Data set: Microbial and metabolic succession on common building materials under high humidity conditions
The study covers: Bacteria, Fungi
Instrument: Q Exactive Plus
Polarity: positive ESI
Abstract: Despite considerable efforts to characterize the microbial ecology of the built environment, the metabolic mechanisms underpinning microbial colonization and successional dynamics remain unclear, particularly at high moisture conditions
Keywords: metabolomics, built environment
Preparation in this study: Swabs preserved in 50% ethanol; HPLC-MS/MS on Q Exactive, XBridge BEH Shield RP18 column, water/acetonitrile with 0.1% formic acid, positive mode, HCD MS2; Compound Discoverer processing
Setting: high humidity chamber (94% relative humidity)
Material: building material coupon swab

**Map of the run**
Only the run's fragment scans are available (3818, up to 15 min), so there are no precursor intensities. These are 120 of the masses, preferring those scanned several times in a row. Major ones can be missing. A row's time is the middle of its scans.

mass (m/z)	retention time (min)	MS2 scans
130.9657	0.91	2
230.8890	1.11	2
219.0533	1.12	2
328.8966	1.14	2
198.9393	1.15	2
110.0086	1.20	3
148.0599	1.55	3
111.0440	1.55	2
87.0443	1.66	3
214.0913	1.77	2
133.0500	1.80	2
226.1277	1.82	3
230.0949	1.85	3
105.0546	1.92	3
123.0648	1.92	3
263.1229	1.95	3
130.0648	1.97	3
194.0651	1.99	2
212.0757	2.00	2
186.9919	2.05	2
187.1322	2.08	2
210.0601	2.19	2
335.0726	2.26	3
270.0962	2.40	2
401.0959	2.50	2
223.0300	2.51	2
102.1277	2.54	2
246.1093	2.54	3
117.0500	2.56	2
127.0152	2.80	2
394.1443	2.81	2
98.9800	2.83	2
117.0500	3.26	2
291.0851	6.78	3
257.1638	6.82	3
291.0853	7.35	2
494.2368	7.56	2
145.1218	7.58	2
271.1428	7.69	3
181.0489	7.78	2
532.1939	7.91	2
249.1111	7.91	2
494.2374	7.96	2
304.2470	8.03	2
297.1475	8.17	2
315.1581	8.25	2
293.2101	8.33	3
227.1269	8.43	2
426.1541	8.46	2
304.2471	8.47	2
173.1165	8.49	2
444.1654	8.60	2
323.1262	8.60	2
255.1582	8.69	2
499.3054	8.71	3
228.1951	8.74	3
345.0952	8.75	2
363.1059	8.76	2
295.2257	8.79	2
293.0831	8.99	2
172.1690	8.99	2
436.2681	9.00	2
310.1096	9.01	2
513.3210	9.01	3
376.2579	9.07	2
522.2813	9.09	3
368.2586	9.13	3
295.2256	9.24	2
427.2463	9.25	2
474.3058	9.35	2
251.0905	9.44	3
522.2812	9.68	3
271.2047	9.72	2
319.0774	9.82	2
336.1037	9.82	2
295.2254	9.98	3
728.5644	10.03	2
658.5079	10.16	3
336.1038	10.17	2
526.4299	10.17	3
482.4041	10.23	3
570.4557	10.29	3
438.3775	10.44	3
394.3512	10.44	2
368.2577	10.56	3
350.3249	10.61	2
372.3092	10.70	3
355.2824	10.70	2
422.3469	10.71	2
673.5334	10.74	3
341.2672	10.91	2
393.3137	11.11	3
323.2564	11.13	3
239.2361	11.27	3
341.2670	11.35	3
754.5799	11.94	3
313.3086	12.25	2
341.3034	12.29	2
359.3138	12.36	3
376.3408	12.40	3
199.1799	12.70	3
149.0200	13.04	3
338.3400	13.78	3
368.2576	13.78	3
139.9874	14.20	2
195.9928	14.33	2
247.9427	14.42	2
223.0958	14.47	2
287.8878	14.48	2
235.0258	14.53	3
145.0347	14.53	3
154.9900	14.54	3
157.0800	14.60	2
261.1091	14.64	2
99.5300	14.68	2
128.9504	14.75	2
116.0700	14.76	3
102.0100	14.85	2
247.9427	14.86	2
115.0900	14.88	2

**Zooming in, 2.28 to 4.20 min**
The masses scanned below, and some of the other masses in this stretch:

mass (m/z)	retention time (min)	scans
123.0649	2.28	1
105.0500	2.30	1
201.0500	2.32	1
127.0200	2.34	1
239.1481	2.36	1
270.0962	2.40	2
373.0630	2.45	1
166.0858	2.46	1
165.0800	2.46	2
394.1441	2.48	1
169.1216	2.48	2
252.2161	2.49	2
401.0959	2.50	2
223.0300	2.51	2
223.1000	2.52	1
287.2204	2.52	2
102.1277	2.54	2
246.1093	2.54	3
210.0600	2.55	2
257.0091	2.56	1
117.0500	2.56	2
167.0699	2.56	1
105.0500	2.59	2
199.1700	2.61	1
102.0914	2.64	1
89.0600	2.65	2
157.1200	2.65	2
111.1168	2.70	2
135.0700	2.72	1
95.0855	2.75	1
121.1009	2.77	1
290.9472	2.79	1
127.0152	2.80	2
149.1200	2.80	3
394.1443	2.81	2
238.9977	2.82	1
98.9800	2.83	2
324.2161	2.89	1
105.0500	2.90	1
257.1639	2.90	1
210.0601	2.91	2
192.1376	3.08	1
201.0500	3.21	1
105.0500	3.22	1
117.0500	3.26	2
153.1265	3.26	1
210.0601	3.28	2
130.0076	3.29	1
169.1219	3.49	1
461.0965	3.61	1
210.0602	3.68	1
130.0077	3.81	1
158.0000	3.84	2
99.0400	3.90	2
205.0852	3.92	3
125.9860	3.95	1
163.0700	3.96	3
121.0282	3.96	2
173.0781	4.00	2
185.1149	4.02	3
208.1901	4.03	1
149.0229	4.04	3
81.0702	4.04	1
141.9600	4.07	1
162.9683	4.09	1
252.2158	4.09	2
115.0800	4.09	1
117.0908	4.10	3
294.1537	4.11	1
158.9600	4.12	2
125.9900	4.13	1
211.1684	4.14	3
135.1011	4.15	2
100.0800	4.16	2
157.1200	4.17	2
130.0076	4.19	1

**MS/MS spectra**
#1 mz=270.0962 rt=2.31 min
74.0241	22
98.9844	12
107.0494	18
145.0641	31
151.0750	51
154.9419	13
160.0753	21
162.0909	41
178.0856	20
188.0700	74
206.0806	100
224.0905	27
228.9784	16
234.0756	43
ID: Ion C12H16NO6+, likely [M+H]+ of C12H15NO6; structure open.
Peak formulas, by exact mass: 234.0756: C12H12NO4+ loss of 2 H2O; 224.0905: C11H14NO4+ loss of CH2O2; 206.0806: C11H12NO3+ loss of CH2O2 + H2O; 188.0700: C11H10NO2+; 178.0856: C10H12NO2+ loss of C2H4O4; 162.0909: C10H12NO+; 160.0753: C10H10NO+; 151.0750: C9H11O2+; 145.0641: C10H9O+; 107.0494: C7H7O+; 74.0241: C2H4NO2+
Ranked candidates for C12H15NO6 [M+H]+: 19% NC(CC(O)(Cc1ccc(O)cc1)C(=O)O)C(=O)O; 81% other

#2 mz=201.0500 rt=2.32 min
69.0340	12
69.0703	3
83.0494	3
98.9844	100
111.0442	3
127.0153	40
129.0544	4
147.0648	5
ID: Ion C5H14O6P+, likely [M+H]+ of C5H13O6P; structure open.
Peak formulas, by exact mass: 127.0153: C2H8O4P+ loss of C3H6O2; 98.9844: H4O4P+; 69.0340: C4H5O+
Ranked candidates for C5H13O6P [M+H]+: 28% 1,3-dihydroxypropan-2-yl ethyl hydrogen phosphate, CCOP(=O)(O)OC(CO)CO; 21% 2,3-dihydroxypropyl ethyl hydrogen phosphate, CCOP(=O)(O)OCC(O)CO; 51% other

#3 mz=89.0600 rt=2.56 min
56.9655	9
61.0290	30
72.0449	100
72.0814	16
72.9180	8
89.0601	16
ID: Composition C4H9O2+; not identified further. This scan alone may not settle the call. Much of the strong signal is not assigned to this ion.

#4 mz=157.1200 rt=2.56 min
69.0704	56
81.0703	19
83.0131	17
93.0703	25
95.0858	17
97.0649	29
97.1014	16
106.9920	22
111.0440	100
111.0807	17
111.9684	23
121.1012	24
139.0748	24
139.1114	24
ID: Composition C9H17O2+; not identified further.
Peak formulas, by exact mass: 139.1114: C9H15O+ loss of H2O; 121.1012: C9H13+ loss of 2 H2O; 111.0807: C7H11O+ loss of C2H6O; 97.1014: C7H13+ loss of C2H4O2; 97.0649: C6H9O+ loss of C3H8O; 95.0858: C7H11+ loss of C2H6O2; 93.0703: C7H9+; 81.0703: C6H9+ loss of C3H8O2; 69.0704: C5H9+ loss of C4H8O2

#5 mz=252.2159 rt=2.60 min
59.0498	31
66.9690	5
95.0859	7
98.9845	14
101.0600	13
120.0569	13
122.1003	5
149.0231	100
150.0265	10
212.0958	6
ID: Formula: undetermined. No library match.

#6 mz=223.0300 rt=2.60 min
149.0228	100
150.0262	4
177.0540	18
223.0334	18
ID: Candidate ion formulas, none certain: C8H12KN2OS+, score 0.11. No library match.

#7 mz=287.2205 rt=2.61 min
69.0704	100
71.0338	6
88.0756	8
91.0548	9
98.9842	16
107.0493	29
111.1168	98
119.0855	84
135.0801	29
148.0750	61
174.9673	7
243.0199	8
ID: [M+H]+ of C16H30O4, probably 2,2,4-Trimethyl-1,3-pentadienol diisobutyrate, CC(C)C(=O)OCC(C)(C)C(OC(=O)C(C)C)C(C)C.
Peak formulas, by exact mass: 135.0801: C9H11O+; 119.0855: C9H11+; 111.1168: C8H15+; 107.0493: C7H7O+; 91.0548: C7H7+; 69.0704: C5H9+
Ranked candidates for C16H30O4 [M+H]+: 81% 2,2,4-Trimethyl-1,3-pentadienol diisobutyrate, CC(C)C(=O)OCC(C)(C)C(OC(=O)C(C)C)C(C)C; 19% other

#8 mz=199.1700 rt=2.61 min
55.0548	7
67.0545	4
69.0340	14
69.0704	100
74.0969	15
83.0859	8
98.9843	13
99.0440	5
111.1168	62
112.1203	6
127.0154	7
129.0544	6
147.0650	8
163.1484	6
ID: Ion C12H23O2+, likely [M+H]+ of C12H22O2; structure open.
Peak formulas, by exact mass: 163.1484: C12H19+ loss of 2 H2O; 111.1168: C8H15+ loss of C4H8O2; 99.0440: C5H7O2+; 83.0859: C6H11+; 69.0704: C5H9+; 69.0340: C4H5O+; 67.0545: C5H7+; 55.0548: C4H7+

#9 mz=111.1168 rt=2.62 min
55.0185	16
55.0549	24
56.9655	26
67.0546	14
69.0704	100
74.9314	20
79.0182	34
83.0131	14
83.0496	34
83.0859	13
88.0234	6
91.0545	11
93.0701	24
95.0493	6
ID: Ion formula probably C8H15+.

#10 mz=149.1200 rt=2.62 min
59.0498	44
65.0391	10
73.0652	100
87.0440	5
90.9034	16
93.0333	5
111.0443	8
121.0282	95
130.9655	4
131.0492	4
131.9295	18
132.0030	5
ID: Formula: undetermined. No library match.

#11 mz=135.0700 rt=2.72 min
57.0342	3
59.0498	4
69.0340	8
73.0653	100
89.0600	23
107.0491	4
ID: Fragments with one fitting formula: 73.0653 C4H9O+, 69.0340 C4H5O+. Formula: undetermined. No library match.

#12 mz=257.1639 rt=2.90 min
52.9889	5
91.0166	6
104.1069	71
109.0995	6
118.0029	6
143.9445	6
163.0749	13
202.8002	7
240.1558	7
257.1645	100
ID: Ion formula probably C16H21N2O+.
Peak formulas, by exact mass: 257.1645: C16H21N2O+ precursor; 104.1069: C5H14NO+

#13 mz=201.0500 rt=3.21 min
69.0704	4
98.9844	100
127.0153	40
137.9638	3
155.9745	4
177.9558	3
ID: Ion C5H14O6P+, likely [M+H]+ of C5H13O6P; structure open.
Peak formulas, by exact mass: 127.0153: C2H8O4P+ loss of C3H6O2; 98.9844: H4O4P+; 69.0704: C5H9+
Ranked candidates for C5H13O6P [M+H]+: 6% 1,3-dihydroxypropan-2-yl ethyl hydrogen phosphate, CCOP(=O)(O)OC(CO)CO; 6% 2,3-dihydroxypropyl ethyl hydrogen phosphate, CCOP(=O)(O)OCC(O)CO; 88% other

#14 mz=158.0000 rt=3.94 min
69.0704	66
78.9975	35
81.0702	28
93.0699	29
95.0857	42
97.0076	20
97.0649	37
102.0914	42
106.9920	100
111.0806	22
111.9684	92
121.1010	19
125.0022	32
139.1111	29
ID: Formula: undetermined. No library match.

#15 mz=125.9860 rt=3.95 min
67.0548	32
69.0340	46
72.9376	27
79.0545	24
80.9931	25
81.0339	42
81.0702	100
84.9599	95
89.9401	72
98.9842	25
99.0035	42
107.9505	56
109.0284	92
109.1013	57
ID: Formula: undetermined. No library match.

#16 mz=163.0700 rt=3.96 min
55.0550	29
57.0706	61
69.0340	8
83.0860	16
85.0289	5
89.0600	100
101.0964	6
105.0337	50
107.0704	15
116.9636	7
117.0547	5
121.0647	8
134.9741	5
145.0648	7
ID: Fragments with one fitting formula: 107.0704 C4H11O3+, 89.0600 C4H9O2+, 85.0289 C4H5O2+. Often a marker: 89.0600 (polyethylene glycol unit); isomers are possible. Formula: undetermined. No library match.

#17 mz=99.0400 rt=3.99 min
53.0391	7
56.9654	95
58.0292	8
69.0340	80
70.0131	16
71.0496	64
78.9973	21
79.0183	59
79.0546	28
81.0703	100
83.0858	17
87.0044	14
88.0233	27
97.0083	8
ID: Formula: undetermined. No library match.

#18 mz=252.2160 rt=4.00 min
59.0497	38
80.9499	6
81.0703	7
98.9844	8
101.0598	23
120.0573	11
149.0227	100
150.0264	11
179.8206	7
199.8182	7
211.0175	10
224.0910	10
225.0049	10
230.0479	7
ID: Formula: undetermined. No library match.

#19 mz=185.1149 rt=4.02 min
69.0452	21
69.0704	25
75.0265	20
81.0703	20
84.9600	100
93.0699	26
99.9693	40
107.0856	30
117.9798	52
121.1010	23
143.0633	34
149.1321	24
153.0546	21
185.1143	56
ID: Formula: undetermined. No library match.

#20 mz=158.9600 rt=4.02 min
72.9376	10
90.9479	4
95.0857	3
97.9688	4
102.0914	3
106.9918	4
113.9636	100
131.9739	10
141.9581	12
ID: Reads as inorganic or metal-containing ion.

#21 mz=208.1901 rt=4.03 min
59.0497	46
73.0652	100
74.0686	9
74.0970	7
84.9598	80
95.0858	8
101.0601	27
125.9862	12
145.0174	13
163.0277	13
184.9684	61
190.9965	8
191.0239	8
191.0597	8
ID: Ion C10H26NO3+, likely [M+NH4]+ of C10H22O3; structure open. Much of the strong signal is not assigned to this ion.

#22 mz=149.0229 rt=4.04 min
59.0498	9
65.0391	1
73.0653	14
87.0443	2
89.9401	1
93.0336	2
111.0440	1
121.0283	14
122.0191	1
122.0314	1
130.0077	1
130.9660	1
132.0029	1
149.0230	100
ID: Composition C8H5O3+; not identified further. This scan alone may not settle the call.

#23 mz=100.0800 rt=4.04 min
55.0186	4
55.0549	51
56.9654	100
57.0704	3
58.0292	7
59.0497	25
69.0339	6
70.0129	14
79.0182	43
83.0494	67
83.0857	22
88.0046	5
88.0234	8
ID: Formula: undetermined. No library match.

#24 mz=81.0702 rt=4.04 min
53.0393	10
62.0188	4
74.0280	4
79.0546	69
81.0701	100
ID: Ion formula probably C6H9+.

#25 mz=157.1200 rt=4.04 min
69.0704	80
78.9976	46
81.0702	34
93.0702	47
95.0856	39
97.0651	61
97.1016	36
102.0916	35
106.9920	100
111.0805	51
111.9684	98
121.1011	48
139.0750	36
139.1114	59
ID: Composition C9H17O2+; not identified further.
Peak formulas, by exact mass: 139.1114: C9H15O+ loss of H2O; 121.1011: C9H13+ loss of 2 H2O; 111.0805: C7H11O+ loss of C2H6O; 97.1016: C7H13+ loss of C2H4O2; 97.0651: C6H9O+ loss of C3H8O; 95.0856: C7H11+ loss of C2H6O2; 93.0702: C7H9+; 81.0702: C6H9+ loss of C3H8O2; 69.0704: C5H9+ loss of C4H8O2

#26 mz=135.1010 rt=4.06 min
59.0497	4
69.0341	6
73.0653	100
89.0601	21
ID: [M+H]+ of C6H14O3, probably 2-(2-Ethoxyethoxy)ethanol, CCOCCOCCO. Class: Organooxygen compounds.
Peak formulas, by exact mass: 89.0601: C4H9O2+ loss of C2H6O; 73.0653: C4H9O+ from *CCOCC; 69.0341: C4H5O+
Ranked candidates for C6H14O3 [M+H]+: 80% 2-(2-Ethoxyethoxy)ethanol, CCOCCOCCO; 20% other

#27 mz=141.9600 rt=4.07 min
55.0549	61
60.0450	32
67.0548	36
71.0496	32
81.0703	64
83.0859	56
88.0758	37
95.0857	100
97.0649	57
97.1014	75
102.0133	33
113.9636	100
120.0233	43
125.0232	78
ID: Formula: undetermined. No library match.

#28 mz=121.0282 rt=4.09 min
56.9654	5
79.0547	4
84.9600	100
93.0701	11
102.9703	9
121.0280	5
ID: Likely calcium adduct ion: CaCH9N2O2+.

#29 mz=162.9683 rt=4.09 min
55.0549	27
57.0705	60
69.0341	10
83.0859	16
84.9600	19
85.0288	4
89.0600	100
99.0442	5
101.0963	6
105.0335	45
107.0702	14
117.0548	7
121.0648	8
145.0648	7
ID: Formula: undetermined. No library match.

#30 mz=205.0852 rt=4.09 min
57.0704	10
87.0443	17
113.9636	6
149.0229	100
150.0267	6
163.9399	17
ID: Composition C12H13O3+; not identified further. This scan alone may not settle the call.
Peak formulas, by exact mass: 149.0229: C8H5O3+ loss of C4H8; 87.0443: C4H7O2+; 57.0704: C4H9+
Ranked candidates for C12H14O4 [M+H-H2O]+: 38% Monobutyl phthalate, CCCCOC(=O)c1ccccc1C(=O)O; 9% Diethyl phthalate, CCOC(=O)c1ccccc1C(=O)OCC; 53% other

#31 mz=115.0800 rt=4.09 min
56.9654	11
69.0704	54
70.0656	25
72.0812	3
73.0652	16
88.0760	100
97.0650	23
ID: Formula: undetermined. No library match.

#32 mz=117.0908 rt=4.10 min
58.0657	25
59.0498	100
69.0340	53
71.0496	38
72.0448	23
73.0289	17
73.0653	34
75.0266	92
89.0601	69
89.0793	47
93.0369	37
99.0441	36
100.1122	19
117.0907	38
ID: Ion formula probably C6H13O2+.
Peak formulas, by exact mass: 117.0907: C6H13O2+ precursor; 89.0601: C4H9O2+ loss of C2H4; 73.0653: C4H9O+ loss of C2H4O; 73.0289: C3H5O2+ loss of C3H8; 71.0496: C4H7O+ loss of C2H6O; 69.0340: C4H5O+; 59.0498: C3H7O+ loss of C3H6O

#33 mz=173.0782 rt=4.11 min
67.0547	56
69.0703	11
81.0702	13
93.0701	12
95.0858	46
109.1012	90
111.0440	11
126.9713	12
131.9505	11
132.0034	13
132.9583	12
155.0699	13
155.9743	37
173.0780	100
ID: Ion formula probably C6H14NaO4+. This spectrum alone may not be enough to confirm it.

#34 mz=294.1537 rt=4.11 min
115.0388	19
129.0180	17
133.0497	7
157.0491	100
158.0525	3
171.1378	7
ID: [M+NH4]+ of C12H20O7, probably Triethyl citrate, CCOC(=O)CC(O)(CC(=O)OCC)C(=O)OCC.
Peak formulas, by exact mass: 171.1378: C10H19O2+; 157.0491: C7H9O4+; 133.0497: C5H9O4+; 129.0180: C5H5O4+; 115.0388: C5H7O3+
Ranked candidates for C12H20O7 [M+NH4]+: 88% Triethyl citrate, CCOC(=O)CC(O)(CC(=O)OCC)C(=O)OCC; 12% other

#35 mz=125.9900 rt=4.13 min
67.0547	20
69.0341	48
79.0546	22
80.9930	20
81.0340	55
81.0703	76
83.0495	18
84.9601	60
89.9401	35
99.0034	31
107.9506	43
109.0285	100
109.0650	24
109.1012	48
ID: Formula: undetermined. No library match.

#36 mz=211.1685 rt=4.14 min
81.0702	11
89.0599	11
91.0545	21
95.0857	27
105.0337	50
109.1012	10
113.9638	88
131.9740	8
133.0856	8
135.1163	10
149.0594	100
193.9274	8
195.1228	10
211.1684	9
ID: Ion C13H23O2+, likely [M+H]+ of C13H22O2; structure open. Much of the strong signal is not assigned to this ion.

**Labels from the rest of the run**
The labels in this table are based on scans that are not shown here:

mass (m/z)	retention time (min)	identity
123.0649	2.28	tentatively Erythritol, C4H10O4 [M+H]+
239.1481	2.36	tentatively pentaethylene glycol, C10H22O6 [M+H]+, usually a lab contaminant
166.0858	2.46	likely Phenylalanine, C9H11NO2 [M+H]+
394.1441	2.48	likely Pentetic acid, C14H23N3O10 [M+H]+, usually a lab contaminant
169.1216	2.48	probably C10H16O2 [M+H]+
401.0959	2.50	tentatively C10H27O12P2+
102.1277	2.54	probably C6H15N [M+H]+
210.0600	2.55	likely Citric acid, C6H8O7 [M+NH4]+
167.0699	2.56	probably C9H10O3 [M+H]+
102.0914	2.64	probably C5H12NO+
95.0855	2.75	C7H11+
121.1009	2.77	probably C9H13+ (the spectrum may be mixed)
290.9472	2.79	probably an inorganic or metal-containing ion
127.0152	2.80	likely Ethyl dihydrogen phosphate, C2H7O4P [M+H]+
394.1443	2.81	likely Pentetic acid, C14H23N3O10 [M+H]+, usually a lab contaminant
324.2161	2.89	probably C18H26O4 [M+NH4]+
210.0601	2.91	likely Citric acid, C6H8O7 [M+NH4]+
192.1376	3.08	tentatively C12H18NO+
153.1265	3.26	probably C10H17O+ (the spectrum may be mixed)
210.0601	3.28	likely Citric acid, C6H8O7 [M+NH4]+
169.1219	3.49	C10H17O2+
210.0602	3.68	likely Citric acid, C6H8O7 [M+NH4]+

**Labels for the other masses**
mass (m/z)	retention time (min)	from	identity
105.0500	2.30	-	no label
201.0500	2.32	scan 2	probably C5H13O6P [M+H]+
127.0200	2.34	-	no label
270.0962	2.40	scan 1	probably C12H15NO6 [M+H]+
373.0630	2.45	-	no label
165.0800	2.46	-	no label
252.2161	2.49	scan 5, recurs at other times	no label (perhaps background, or a peak's tail)
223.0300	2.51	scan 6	no label
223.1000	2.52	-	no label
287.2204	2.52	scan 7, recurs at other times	likely 2,2,4-Trimethyl-1,3-pentadienol diisobutyrate, C16H30O4 [M+H]+, usually a lab contaminant (perhaps background, or a peak's tail)
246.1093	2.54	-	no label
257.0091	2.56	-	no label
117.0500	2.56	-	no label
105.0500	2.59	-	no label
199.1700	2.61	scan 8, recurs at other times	probably C12H22O2 [M+H]+ (perhaps background, or a peak's tail)
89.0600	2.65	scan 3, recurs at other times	probably C4H9O2+ (the spectrum may be mixed) (perhaps background, or a peak's tail)
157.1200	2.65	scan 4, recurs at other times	C9H17O2+ (perhaps background, or a peak's tail)
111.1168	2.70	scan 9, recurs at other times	tentatively C8H15+ (perhaps background, or a peak's tail)
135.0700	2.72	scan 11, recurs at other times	no label (perhaps background, or a peak's tail)
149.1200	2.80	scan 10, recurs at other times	no label (perhaps background, or a peak's tail)
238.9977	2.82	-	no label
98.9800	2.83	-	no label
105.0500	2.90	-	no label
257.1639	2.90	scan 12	tentatively C16H21N2O+
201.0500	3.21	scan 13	probably C5H13O6P [M+H]+
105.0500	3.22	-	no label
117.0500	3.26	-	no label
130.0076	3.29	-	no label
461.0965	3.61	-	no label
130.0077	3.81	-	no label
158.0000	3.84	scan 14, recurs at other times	no label (perhaps background, or a peak's tail)
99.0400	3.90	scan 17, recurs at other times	no label (perhaps background, or a peak's tail)
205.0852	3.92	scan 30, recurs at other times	probably C12H13O3+ (perhaps background, or a peak's tail)
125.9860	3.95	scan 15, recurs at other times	no label (perhaps background, or a peak's tail)
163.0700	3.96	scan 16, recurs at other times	no label (perhaps background, or a peak's tail)
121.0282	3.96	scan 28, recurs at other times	probably a calcium adduct ion (perhaps background, or a peak's tail)
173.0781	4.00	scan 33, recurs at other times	tentatively C6H14NaO4+ (perhaps background, or a peak's tail)
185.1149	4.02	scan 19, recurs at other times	no label (perhaps background, or a peak's tail)
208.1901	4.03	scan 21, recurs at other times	probably C10H22O3 [M+NH4]+ (the spectrum may be mixed) (perhaps background, or a peak's tail)
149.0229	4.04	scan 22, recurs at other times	probably C8H5O3+ (perhaps background, or a peak's tail)
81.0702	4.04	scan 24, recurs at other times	tentatively C6H9+ (perhaps background, or a peak's tail)
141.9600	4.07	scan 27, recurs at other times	no label (perhaps background, or a peak's tail)
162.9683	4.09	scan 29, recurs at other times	no label (perhaps background, or a peak's tail)
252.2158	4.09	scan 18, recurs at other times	no label (perhaps background, or a peak's tail)
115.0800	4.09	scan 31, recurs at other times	no label (perhaps background, or a peak's tail)
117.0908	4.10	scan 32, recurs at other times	tentatively C6H13O2+ (perhaps background, or a peak's tail)
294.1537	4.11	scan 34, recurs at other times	likely Triethyl citrate, C12H20O7 [M+NH4]+, usually a lab contaminant (perhaps background, or a peak's tail)
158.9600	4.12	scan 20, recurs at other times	probably an inorganic or metal-containing ion (perhaps background, or a peak's tail)
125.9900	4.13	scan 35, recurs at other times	no label (perhaps background, or a peak's tail)
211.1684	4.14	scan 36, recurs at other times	probably C13H22O2 [M+H]+ (the spectrum may be mixed) (perhaps background, or a peak's tail)
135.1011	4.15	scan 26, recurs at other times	likely 2-(2-Ethoxyethoxy)ethanol, C6H14O3 [M+H]+, usually a lab contaminant (perhaps background, or a peak's tail)
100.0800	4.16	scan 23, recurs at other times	no label (perhaps background, or a peak's tail)
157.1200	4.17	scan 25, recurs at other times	C9H17O2+ (perhaps background, or a peak's tail)
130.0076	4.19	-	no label